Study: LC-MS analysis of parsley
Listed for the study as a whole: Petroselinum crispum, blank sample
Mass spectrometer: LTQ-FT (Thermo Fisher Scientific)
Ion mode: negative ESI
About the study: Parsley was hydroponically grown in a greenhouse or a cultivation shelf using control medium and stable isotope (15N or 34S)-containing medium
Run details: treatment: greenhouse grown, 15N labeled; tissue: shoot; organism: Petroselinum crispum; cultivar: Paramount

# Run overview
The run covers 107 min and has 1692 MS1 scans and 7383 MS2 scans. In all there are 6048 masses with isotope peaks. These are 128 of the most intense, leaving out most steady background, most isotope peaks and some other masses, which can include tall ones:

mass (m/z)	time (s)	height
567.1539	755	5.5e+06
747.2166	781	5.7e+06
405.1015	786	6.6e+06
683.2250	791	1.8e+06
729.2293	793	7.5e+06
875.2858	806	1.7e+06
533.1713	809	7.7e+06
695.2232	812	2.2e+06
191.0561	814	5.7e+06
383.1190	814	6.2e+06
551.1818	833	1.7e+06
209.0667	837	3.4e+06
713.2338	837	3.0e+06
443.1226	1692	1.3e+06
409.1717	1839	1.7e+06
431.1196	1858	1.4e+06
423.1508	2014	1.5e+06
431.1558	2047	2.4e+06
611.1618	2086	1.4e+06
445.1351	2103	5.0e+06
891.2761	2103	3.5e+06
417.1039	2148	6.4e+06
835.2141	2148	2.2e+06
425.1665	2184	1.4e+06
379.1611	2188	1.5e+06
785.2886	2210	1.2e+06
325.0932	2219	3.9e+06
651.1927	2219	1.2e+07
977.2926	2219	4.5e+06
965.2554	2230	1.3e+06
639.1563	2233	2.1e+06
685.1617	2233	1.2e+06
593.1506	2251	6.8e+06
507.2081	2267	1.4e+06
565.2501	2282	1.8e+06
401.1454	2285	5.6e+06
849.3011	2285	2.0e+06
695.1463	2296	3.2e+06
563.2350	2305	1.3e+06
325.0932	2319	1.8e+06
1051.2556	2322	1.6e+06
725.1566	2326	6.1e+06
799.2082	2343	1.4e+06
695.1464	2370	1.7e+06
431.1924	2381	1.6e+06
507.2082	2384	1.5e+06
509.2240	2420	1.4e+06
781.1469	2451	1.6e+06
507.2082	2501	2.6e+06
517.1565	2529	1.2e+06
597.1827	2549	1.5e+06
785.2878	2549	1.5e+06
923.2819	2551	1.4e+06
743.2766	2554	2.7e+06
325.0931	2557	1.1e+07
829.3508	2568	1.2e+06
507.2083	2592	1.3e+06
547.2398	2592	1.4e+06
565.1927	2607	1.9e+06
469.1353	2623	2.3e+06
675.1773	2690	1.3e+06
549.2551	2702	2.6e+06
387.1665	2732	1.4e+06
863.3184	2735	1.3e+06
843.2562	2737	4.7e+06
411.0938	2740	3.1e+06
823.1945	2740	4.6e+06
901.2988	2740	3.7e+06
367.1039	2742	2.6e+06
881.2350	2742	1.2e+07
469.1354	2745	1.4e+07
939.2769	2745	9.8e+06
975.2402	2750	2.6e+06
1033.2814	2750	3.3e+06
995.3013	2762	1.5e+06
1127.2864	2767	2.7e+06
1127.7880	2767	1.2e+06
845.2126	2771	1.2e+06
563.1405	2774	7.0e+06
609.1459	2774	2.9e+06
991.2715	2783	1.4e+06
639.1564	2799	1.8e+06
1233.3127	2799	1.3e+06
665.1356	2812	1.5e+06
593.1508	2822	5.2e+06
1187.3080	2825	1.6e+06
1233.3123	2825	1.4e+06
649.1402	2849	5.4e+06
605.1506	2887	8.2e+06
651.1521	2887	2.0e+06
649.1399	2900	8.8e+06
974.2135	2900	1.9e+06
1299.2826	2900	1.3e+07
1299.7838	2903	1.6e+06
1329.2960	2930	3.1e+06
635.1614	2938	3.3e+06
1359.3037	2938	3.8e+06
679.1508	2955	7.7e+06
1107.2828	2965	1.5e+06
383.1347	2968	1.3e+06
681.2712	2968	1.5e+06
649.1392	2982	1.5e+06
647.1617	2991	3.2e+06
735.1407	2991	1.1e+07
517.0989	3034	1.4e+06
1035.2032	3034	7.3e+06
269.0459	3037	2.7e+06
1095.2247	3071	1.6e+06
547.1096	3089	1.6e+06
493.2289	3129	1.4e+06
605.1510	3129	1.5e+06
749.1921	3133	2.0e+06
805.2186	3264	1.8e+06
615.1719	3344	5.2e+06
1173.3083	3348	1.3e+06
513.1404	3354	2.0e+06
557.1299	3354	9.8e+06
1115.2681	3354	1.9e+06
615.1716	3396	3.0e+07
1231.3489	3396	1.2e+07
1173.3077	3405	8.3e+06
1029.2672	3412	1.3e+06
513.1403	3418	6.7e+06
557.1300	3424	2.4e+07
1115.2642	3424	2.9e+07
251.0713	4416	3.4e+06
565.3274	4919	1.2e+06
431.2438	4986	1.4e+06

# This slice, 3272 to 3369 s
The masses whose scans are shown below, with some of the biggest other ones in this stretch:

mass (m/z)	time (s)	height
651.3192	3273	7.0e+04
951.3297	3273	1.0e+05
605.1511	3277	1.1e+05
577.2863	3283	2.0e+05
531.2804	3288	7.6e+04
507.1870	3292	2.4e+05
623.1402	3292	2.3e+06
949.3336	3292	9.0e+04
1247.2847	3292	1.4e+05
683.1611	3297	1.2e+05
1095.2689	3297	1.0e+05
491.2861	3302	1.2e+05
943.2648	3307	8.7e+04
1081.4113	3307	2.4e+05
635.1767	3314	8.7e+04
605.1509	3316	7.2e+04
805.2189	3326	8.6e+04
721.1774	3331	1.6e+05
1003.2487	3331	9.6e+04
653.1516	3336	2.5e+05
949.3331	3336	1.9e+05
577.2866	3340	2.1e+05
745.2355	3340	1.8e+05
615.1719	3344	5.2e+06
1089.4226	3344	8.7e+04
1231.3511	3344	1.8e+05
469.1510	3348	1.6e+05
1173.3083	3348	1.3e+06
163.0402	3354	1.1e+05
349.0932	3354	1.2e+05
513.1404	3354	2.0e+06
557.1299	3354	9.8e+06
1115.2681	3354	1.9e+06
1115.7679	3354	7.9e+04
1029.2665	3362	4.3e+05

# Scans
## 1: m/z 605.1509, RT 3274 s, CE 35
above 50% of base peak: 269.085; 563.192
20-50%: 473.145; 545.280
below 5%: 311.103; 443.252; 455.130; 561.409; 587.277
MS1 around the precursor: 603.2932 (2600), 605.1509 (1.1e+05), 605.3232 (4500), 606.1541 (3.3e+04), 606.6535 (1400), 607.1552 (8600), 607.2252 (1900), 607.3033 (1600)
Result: Ion formula probably C28H29O15-. A better scan would help confirm this. Some main peaks are unassigned, so the spectrum may be mixed.

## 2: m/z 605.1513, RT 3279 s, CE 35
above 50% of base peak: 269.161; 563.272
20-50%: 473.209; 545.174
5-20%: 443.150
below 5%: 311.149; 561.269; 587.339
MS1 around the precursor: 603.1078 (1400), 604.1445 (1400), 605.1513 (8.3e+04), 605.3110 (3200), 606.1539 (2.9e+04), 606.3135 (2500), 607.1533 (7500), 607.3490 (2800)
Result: Ion formula probably C28H29O15-. A better scan would help confirm this. Some main peaks are unassigned, so the spectrum may be mixed.

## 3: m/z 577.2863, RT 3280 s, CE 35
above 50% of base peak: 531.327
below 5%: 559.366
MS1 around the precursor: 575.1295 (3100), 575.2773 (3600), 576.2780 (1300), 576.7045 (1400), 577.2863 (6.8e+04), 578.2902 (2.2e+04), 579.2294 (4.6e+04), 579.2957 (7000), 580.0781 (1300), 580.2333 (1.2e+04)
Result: Ion formula C27H45O13-; adduct and structure open. A better scan would help confirm this. Some main peaks are unassigned, so the spectrum may be mixed.

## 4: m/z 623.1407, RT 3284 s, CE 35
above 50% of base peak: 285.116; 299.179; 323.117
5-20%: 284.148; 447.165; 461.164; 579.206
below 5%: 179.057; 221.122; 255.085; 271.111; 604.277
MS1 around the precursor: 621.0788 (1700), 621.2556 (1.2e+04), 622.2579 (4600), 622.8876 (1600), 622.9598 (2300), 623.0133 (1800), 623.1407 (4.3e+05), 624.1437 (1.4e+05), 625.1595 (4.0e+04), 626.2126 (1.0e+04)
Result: Ion formula probably C31H27O14-. A better scan would help confirm this. Some main peaks are unassigned, so the spectrum may be mixed.

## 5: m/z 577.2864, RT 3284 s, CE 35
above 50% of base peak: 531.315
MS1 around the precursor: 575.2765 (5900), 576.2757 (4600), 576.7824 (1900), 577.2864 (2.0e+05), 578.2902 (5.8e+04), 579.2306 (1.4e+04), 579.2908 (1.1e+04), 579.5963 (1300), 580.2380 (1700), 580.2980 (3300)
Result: Ion formula C27H45O13-; adduct and structure open. A better scan would help confirm this. Some main peaks are unassigned, so the spectrum may be mixed.

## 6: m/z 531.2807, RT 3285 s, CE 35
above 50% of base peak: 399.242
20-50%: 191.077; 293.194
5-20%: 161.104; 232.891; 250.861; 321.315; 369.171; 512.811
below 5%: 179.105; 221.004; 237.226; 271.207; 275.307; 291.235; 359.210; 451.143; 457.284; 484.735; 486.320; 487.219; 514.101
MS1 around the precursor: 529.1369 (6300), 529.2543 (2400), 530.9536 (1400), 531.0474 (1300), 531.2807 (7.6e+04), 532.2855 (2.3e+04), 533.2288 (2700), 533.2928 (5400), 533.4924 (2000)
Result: Ion formula probably C26H43O11-. This ion alone may not settle the call.

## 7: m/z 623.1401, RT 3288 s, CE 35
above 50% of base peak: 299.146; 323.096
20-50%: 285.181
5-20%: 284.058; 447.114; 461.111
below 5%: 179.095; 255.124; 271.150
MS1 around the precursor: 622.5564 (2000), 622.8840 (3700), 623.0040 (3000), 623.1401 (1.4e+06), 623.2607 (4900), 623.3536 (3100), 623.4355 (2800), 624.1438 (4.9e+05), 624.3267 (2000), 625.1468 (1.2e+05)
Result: Ion formula probably C31H27O14-. A better scan would help confirm this.

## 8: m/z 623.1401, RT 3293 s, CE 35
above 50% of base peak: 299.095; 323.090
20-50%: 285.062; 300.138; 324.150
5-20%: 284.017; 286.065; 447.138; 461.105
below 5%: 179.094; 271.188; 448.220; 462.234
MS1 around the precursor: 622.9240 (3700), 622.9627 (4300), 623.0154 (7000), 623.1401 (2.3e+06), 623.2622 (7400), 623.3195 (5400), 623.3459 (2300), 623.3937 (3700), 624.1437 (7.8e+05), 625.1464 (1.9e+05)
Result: Ion formula probably C31H27O14-. A better scan would help confirm this.

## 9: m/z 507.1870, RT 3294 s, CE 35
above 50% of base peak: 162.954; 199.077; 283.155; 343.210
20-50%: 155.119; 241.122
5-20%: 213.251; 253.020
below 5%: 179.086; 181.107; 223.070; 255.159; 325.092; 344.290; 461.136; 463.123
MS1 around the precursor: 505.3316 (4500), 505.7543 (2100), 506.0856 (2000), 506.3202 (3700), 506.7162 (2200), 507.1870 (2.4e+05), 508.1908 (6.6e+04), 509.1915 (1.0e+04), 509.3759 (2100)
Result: Ion formula probably C25H31O11-.

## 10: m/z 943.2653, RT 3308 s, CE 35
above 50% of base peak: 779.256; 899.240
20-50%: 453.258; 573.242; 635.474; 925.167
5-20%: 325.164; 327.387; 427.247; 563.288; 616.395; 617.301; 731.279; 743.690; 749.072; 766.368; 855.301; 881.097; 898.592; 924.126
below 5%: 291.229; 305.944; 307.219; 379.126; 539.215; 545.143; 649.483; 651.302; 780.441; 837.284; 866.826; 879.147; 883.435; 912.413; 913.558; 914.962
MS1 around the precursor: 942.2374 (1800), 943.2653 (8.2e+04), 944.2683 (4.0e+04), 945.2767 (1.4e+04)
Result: Ion formula probably C48H47O20-. A better scan would help confirm this.
Annotated peaks: 379.126 C15H23O11- | 453.258 C35H33- | 539.215 C26H35O12- | 779.256 C40H43O16- (loss of C8H4O4) | 899.240 C46H43O19- (loss of C2H4O)

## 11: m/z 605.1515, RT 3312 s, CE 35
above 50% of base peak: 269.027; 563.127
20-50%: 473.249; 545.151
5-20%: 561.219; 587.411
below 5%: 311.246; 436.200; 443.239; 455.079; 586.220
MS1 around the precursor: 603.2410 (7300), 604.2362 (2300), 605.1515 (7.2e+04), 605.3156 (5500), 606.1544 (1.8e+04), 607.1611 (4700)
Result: Ion formula probably C28H29O15-. A better scan would help confirm this. Some main peaks are unassigned, so the spectrum may be mixed.

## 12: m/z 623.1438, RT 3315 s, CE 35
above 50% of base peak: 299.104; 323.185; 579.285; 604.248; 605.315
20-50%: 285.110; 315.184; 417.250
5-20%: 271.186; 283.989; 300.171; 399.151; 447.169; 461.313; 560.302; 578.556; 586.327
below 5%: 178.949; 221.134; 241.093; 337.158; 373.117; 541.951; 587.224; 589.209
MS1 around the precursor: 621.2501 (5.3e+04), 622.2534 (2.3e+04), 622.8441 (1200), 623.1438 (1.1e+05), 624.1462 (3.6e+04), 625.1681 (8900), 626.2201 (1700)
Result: Ion formula probably C31H27O14-. A better scan would help confirm this. Some main peaks are unassigned, so the spectrum may be mixed.

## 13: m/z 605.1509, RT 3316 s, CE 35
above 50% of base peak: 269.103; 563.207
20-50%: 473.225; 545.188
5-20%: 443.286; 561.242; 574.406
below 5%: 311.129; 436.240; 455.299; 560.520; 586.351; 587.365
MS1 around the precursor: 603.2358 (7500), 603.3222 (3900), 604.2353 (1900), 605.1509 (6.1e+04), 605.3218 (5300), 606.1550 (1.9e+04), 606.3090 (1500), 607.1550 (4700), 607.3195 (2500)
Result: Ion formula probably C28H29O15-. A better scan would help confirm this. Some main peaks are unassigned, so the spectrum may be mixed.

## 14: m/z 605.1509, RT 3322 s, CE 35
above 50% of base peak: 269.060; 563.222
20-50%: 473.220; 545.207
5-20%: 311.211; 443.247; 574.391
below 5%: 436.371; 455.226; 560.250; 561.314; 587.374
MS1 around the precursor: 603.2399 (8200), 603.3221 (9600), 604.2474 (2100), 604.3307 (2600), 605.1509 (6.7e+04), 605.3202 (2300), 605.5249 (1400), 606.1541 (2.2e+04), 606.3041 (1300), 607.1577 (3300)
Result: Ion formula probably C28H29O15-. A better scan would help confirm this. Some main peaks are unassigned, so the spectrum may be mixed.

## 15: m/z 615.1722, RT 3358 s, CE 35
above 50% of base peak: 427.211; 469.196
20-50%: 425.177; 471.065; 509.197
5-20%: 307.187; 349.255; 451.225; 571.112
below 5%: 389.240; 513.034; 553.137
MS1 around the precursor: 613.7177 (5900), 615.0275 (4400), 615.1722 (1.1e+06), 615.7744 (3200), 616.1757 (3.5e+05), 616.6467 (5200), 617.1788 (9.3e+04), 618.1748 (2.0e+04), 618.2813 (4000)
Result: Formula candidates: C22H37N2O14P2- 0.14.

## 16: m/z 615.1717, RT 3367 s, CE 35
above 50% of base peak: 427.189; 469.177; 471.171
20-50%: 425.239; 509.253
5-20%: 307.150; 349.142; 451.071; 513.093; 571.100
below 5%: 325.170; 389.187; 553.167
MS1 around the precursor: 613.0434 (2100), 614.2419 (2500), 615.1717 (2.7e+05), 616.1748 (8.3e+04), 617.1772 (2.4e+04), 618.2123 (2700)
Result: Formula candidates: C22H37N2O14P2- 0.33.

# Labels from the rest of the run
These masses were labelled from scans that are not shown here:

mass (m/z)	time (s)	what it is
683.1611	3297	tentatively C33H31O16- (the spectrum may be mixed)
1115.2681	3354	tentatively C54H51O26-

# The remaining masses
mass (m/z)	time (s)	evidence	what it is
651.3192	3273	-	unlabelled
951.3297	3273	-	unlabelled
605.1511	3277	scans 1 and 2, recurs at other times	tentatively C28H29O15- (the spectrum may be mixed) (perhaps background, or a peak's tail)
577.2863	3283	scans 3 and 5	probably C27H45O13- (the spectrum may be mixed)
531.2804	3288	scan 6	tentatively C26H43O11-
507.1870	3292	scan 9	tentatively C25H31O11-
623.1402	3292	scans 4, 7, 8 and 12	tentatively C31H27O14- (the spectrum may be mixed)
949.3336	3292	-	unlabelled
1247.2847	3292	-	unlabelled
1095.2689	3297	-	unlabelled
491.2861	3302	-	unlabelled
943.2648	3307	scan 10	tentatively C48H47O20-
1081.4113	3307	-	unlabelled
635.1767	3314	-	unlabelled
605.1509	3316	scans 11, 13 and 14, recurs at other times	tentatively C28H29O15- (the spectrum may be mixed) (perhaps background, or a peak's tail)
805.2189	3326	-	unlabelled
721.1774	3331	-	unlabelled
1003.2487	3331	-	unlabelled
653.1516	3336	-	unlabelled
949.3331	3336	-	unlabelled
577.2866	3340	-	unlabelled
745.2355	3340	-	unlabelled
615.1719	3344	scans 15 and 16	unlabelled
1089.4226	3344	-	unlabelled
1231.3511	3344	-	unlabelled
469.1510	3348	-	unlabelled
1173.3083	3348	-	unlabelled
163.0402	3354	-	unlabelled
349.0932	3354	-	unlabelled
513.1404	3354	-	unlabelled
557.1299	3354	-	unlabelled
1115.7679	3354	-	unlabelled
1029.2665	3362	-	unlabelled